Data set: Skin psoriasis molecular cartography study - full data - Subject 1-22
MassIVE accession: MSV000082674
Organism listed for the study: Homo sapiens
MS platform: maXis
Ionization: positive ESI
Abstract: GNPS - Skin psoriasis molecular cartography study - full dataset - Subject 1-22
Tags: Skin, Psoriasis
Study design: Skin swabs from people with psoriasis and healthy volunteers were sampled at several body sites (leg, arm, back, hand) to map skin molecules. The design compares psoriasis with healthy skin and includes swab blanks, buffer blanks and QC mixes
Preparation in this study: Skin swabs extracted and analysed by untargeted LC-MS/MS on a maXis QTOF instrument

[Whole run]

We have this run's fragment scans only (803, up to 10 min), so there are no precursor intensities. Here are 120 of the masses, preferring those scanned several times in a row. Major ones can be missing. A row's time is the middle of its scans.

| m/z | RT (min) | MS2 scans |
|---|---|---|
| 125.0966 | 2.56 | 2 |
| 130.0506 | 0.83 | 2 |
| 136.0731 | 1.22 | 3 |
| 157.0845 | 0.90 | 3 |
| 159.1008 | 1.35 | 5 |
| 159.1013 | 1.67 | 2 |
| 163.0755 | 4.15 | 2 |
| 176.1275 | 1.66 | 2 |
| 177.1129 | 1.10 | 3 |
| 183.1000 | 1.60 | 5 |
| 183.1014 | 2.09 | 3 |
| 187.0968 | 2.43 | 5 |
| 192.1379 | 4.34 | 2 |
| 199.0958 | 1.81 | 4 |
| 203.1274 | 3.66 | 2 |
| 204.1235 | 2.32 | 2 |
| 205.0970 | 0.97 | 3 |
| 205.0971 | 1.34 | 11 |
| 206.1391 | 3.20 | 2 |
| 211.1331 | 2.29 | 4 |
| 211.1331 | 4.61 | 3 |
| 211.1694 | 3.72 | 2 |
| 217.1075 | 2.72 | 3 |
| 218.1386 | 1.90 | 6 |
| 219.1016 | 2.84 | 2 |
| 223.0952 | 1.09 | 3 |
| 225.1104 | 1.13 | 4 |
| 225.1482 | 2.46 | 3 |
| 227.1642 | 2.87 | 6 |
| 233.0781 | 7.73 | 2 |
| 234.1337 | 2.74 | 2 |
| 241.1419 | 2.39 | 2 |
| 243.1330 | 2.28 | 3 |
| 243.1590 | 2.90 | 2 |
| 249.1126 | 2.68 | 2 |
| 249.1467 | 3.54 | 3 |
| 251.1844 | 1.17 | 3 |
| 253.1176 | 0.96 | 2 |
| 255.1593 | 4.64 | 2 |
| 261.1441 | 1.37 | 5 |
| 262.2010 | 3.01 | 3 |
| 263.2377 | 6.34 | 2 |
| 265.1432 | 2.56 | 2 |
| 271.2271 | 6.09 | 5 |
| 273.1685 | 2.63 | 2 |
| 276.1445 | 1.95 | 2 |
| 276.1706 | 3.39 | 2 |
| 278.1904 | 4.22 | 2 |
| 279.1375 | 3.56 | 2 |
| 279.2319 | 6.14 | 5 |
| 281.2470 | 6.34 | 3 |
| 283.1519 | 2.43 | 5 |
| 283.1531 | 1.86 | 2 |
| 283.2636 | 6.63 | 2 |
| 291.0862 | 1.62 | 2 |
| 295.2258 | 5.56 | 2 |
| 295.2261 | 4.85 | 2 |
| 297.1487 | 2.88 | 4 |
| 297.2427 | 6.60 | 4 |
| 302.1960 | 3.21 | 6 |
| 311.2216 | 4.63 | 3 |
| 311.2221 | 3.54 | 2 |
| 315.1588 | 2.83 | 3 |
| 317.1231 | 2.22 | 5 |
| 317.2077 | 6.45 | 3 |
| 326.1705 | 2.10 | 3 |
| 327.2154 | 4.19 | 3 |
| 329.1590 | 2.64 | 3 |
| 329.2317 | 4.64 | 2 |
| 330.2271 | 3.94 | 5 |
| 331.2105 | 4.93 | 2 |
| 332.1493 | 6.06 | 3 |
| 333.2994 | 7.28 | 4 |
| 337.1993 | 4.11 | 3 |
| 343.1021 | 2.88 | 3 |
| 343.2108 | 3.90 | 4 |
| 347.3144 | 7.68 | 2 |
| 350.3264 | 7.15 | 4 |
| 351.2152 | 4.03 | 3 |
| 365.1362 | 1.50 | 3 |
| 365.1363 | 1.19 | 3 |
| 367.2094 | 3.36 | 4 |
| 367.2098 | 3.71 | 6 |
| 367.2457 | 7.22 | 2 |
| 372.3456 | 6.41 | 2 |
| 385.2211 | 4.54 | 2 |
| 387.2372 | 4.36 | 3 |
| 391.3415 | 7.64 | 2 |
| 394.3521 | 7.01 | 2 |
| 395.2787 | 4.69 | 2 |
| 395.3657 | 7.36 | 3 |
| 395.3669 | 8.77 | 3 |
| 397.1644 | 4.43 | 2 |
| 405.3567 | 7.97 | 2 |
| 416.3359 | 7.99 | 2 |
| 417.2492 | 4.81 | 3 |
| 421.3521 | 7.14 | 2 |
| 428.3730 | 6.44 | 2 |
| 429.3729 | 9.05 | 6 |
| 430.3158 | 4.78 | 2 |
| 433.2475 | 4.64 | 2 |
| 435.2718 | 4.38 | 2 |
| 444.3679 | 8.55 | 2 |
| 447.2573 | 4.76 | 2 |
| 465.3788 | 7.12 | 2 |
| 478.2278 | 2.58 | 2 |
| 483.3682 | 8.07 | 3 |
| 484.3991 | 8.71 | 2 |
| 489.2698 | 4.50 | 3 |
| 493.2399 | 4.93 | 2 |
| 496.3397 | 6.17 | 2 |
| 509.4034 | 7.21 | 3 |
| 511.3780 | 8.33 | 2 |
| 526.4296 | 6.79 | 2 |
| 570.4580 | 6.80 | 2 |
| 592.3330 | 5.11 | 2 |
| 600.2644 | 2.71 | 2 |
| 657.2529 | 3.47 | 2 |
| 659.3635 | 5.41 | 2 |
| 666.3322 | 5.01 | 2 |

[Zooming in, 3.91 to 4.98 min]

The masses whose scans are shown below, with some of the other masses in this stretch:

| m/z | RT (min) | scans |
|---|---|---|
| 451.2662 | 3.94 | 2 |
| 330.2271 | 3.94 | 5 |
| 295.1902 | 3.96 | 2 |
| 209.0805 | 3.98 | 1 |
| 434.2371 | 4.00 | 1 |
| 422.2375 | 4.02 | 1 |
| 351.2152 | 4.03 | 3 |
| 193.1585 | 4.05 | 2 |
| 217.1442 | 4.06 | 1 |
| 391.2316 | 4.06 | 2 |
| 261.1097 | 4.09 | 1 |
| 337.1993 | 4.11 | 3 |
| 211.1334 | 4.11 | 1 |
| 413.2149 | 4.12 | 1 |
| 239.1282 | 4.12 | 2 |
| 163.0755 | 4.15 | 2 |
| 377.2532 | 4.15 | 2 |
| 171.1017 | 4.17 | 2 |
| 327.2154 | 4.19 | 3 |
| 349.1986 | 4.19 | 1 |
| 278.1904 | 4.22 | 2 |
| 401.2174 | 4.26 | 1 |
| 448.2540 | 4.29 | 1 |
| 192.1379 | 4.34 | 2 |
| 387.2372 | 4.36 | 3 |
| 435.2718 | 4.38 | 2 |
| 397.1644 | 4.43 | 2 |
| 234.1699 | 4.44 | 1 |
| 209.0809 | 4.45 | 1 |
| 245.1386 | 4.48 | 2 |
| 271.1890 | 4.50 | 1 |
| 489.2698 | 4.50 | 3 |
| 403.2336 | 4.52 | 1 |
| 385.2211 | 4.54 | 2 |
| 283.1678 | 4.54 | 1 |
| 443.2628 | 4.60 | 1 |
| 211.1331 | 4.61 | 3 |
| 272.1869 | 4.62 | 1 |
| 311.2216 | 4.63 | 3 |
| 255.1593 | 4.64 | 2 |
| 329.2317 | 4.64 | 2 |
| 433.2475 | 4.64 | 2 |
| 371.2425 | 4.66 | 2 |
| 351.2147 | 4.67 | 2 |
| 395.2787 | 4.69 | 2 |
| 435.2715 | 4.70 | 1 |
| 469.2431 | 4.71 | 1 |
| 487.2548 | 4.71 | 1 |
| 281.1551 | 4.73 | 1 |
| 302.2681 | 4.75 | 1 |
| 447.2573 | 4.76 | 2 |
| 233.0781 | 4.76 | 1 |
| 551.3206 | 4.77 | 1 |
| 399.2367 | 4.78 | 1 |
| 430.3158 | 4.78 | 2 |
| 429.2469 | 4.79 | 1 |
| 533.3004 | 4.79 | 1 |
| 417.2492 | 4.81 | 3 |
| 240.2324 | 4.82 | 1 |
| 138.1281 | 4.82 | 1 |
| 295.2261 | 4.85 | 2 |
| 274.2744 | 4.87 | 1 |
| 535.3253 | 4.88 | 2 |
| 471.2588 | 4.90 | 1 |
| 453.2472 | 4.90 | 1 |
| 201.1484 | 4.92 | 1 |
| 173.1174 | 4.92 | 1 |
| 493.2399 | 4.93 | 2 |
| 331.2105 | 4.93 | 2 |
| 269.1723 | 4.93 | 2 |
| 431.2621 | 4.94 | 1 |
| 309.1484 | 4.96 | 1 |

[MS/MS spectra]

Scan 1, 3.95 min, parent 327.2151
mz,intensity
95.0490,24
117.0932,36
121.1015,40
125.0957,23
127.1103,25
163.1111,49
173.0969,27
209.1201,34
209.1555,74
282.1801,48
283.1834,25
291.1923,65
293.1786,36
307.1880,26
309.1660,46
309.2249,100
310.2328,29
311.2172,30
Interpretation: Ion formula probably C18H31O5+. This scan alone may not settle the call.

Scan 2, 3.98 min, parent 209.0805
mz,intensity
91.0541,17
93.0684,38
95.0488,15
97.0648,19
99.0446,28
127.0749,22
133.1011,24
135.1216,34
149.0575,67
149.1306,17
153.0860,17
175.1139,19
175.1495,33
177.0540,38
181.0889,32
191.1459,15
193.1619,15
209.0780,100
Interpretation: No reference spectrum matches. No confident formula. Mass differences fit CH4O to 177.0540. Low-mass fragments fit 133.1011 C10H13+, 99.0446 C5H7O2+, 91.0541 C7H7+. Often a marker: 91.0541 (benzyl or tropylium); isomers are possible.

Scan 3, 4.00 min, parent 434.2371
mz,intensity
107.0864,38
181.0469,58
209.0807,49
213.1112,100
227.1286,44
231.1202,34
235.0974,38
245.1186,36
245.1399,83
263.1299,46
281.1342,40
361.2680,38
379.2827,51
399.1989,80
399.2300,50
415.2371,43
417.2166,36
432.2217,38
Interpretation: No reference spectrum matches. No confident formula. Mass differences fit H2O + NH3 to 399.1989. Low-mass fragments fit 107.0864 C8H11+.

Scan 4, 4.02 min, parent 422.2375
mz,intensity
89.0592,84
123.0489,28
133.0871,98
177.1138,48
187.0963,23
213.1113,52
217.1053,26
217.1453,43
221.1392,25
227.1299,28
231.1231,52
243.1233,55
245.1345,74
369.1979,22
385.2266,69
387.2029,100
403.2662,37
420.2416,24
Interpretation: Ion formula probably C19H36NO9+. Another ion of the same compound would help confirm this.

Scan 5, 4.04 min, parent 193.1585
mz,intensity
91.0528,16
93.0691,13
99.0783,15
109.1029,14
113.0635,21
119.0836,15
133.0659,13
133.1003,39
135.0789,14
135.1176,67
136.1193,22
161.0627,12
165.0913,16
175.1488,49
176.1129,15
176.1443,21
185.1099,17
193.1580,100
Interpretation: Ion C13H21O+, likely [M+H]+ of C13H20O; structure open.

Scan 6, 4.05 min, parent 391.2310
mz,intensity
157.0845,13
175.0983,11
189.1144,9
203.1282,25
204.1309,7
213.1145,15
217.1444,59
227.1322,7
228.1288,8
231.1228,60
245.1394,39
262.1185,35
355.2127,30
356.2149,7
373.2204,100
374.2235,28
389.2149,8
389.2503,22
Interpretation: Ion formula probably C19H35O8+.

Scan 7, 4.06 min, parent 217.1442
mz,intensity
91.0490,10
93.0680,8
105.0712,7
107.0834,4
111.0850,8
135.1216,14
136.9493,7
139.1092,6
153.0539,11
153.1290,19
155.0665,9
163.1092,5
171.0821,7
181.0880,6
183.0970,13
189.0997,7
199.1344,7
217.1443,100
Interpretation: The ion is C11H21O4+. This scan alone may not settle the call.

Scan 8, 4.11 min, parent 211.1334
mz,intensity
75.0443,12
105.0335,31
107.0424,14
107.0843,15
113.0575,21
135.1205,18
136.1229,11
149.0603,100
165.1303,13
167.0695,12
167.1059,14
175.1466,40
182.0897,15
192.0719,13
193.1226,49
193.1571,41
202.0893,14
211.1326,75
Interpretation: The ion is C12H19O3+.
Possible structures for C12H18O3 [M+H]+ (probability): 3-[(E)-oct-1-enyl]oxolane-2,5-dione, CCCCCCC=CC1CC(=O)OC1=O: 0.06; not listed: 0.94

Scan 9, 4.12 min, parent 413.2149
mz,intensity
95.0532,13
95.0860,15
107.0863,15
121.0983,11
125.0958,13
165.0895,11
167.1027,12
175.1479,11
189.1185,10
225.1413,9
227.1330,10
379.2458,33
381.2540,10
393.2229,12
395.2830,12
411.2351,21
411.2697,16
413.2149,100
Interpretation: The ion is C19H34NaO8+. Another ion of the same compound would help confirm this.

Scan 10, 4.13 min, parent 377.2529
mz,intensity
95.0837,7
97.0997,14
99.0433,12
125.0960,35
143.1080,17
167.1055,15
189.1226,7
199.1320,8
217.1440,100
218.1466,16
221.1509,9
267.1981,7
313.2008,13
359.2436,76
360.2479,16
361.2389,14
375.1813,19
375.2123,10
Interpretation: Ion formula probably C19H37O7+.

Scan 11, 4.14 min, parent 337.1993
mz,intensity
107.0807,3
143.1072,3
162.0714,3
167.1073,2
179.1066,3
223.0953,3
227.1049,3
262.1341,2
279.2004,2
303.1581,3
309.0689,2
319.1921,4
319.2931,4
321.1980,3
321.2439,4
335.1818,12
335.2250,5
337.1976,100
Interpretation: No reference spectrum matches. No confident formula. Low-mass fragments fit 143.1072 C8H15O2+, 107.0807 C3H11N2O2+.

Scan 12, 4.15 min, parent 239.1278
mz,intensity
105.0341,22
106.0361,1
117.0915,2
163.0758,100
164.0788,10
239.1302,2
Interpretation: Ion C13H19O4+, likely [M+H]+ of C13H18O4; structure open. Class: Benzene and substituted derivatives.

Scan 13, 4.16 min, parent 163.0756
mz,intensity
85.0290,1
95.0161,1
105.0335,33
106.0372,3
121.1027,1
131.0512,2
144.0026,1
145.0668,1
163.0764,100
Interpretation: Ion C10H11O2+, likely [M+H]+ of C10H10O2; structure open. This scan alone may not settle the call.
Possible structures for C10H10O2 [M+H]+ (probability): Allyl benzoate, C=CCOC(=O)c1ccccc1: 0.31; 1-(7-methoxycyclohepta-1,3,4,6-tetraen-1-yl)ethanone, COC1=CC=C=CC=C1C(C)=O: 0.09; Benzoylacetone, CC(=O)CC(=O)c1ccccc1: 0.07; not listed: 0.53

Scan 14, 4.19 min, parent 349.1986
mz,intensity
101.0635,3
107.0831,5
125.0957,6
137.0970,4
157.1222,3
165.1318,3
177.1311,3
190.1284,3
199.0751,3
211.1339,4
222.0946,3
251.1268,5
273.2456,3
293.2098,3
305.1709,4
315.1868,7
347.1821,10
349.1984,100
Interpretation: Ion formula probably C20H29O5+. This scan alone may not settle the call.

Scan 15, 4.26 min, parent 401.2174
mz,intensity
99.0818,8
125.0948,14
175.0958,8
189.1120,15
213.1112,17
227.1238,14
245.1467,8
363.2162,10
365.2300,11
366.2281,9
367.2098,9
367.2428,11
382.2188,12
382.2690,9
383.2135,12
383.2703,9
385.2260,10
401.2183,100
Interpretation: Ion formula probably C20H33O8+. This scan alone may not settle the call.

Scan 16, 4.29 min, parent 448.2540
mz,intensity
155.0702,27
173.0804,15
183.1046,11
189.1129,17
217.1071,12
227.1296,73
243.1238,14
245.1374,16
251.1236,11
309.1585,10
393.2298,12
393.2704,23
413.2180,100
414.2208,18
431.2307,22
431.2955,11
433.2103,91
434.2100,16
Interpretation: Ion formula probably C21H38NO9+. Another ion of the same compound would help confirm this.

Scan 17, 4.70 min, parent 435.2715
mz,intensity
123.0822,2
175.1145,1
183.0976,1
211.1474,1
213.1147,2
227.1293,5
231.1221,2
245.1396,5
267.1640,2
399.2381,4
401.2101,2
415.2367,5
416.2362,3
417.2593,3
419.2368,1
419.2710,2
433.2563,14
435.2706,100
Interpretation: Ion formula probably C23H40NaO6+. Another ion of the same compound would help confirm this.

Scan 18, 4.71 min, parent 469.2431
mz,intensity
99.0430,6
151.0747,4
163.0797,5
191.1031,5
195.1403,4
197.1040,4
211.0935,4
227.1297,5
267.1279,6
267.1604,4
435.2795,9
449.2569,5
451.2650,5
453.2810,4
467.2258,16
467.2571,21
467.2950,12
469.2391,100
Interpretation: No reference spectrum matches. No confident formula.

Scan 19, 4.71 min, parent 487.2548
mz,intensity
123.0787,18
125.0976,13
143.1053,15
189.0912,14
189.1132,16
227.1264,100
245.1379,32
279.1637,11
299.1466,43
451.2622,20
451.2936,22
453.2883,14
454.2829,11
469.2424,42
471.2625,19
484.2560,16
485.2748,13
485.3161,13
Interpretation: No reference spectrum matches. Tentative formulas, best first: C25H35N4O6+ 0.14. Mass differences fit H2O to 469.2424.

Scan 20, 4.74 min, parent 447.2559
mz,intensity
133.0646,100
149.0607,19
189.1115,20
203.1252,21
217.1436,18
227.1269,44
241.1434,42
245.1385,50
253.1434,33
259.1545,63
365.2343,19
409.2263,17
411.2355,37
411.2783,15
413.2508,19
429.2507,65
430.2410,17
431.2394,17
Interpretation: Ion formula probably C22H39O9+.

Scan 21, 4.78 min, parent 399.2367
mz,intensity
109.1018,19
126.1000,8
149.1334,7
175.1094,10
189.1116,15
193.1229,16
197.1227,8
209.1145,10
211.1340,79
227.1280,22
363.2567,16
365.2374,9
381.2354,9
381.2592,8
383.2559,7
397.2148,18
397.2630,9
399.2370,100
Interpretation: Ion formula probably C21H35O7+. This scan alone may not settle the call.

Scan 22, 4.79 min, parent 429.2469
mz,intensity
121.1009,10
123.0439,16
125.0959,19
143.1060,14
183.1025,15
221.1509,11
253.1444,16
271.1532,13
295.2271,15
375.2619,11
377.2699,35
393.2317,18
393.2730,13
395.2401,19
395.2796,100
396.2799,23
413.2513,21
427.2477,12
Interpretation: Ion formula probably C22H37O8+. Another ion of the same compound would help confirm this.

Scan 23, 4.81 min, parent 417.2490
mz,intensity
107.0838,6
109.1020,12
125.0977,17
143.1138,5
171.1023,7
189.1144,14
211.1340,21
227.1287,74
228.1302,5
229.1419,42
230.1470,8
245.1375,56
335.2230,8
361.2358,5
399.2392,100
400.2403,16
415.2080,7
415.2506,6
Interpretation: Ion formula probably C21H37O8+. Another ion of the same compound would help confirm this.

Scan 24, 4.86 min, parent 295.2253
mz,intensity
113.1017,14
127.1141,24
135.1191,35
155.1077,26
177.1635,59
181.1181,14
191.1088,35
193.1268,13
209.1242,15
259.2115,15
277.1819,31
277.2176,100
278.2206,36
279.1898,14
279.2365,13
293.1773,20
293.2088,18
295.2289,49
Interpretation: Ion formula probably C18H31O3+. Some main peaks are unassigned, so the spectrum may be mixed.

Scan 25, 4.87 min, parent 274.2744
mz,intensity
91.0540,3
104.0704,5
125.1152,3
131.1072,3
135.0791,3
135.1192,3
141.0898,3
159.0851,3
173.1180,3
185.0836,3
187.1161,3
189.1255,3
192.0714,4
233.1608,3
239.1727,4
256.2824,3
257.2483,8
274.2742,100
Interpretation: Ion formula probably C16H36NO2+.

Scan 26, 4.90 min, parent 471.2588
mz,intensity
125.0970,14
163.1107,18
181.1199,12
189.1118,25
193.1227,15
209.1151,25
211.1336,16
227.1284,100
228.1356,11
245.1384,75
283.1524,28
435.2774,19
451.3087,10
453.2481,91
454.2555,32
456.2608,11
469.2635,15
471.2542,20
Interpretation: Ion formula probably C24H39O9+.

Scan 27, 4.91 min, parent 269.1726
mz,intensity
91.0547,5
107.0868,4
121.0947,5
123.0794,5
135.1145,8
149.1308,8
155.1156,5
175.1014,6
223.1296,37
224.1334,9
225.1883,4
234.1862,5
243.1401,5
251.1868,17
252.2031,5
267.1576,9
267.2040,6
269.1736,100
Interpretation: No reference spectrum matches. No confident formula. Mass differences fit C2H6O to 223.1296.

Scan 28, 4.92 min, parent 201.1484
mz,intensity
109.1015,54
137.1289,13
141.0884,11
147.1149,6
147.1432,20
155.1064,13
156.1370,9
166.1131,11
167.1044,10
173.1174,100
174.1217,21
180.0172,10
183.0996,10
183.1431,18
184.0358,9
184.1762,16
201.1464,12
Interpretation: Ion formula probably C11H21O3+.

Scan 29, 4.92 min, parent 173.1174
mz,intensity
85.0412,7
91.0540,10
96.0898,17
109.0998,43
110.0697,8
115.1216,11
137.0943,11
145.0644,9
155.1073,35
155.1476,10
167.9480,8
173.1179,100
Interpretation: Ion C9H17O3+, likely [M+H]+ of C9H16O3; structure open.

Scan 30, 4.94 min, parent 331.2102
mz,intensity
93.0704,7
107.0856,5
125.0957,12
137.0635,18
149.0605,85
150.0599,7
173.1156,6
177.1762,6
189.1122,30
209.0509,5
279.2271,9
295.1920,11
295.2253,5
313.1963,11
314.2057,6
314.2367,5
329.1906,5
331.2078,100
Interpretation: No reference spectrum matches. Tentative formulas, best first: C17H31O6+ 0.81. If right, neutral C17H30O6, [M+H]+. Low-mass fragments fit 107.0856 C8H11+, 93.0704 C7H9+.

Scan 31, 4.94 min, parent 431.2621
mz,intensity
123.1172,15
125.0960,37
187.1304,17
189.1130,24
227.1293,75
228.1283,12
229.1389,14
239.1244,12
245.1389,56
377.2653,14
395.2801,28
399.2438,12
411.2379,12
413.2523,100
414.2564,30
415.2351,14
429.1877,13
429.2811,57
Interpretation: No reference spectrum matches. No confident formula. Mass differences fit H2O to 413.2523. Low-mass fragments fit 123.1172 C9H15+.

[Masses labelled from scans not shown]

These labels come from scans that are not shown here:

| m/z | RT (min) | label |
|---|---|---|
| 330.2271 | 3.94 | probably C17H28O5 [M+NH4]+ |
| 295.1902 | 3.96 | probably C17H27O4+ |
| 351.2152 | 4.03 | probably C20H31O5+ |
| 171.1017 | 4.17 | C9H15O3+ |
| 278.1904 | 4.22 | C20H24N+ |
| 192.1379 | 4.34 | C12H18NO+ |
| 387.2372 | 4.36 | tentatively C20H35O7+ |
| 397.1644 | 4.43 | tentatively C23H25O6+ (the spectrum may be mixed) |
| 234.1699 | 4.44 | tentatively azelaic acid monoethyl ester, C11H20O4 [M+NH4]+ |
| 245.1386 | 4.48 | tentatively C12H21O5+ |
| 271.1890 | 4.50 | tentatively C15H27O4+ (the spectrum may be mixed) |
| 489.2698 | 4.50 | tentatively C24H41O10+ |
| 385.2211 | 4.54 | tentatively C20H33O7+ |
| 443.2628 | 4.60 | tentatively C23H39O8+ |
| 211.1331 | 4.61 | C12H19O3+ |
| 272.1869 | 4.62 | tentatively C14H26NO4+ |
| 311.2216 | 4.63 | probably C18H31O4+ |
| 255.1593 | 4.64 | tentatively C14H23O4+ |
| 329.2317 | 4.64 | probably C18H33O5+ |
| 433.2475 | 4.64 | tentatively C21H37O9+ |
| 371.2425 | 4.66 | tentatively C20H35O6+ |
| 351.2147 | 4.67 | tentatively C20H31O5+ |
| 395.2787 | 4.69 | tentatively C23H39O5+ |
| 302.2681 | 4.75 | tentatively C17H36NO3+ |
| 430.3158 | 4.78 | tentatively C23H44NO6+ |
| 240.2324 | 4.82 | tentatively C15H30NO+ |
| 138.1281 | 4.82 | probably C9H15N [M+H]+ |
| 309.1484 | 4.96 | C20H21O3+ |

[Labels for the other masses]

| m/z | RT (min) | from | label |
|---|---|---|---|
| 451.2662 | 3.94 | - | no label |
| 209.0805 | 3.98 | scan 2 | no label |
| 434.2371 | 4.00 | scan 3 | no label |
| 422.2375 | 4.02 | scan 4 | tentatively C19H36NO9+ |
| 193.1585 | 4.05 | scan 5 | probably C13H20O [M+H]+ |
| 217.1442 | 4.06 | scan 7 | probably C11H21O4+ |
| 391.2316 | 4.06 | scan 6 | tentatively C19H35O8+ |
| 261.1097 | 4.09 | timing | probably [M+Na]+ of the molecule that gives 239.1282 (C13H18O4) |
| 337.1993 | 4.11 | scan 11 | no label |
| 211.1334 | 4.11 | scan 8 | C12H19O3+ |
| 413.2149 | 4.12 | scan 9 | probably C19H34NaO8+ |
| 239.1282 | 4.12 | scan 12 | probably C13H18O4 [M+H]+ |
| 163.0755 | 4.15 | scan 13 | probably C10H10O2 [M+H]+ |
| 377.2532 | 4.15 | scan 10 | tentatively C19H37O7+ |
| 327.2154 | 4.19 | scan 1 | tentatively C18H31O5+ |
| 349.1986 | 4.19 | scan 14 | tentatively C20H29O5+ |
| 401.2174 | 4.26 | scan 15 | tentatively C20H33O8+ |
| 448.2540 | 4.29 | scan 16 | tentatively C21H38NO9+ |
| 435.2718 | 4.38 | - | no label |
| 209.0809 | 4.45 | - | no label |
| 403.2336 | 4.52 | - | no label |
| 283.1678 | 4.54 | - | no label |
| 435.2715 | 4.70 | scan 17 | tentatively C23H40NaO6+ |
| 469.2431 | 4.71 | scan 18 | no label |
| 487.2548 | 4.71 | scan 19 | no label |
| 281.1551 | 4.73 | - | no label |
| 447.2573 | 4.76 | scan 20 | tentatively C22H39O9+ |
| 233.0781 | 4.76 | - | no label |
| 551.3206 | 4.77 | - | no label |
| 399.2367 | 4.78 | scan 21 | tentatively C21H35O7+ |
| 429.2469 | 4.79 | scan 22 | tentatively C22H37O8+ |
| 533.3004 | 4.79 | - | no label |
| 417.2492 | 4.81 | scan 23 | tentatively C21H37O8+ |
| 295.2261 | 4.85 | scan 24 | tentatively C18H31O3+ (the spectrum may be mixed) |
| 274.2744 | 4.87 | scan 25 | tentatively C16H36NO2+ |
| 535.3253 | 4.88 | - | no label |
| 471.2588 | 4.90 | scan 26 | tentatively C24H39O9+ |
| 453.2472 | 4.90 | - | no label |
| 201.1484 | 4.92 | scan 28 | tentatively C11H21O3+ |
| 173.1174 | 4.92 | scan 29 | probably C9H16O3 [M+H]+ |
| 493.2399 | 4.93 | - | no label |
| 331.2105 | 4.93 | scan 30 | no label |
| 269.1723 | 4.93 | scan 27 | no label |
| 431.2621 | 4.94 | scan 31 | no label |

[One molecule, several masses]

- At 4.12 min, 2 masses probably come from one molecule, C13H18O4: 239.1282 [M+H]+ and 261.1097 [M+Na]+.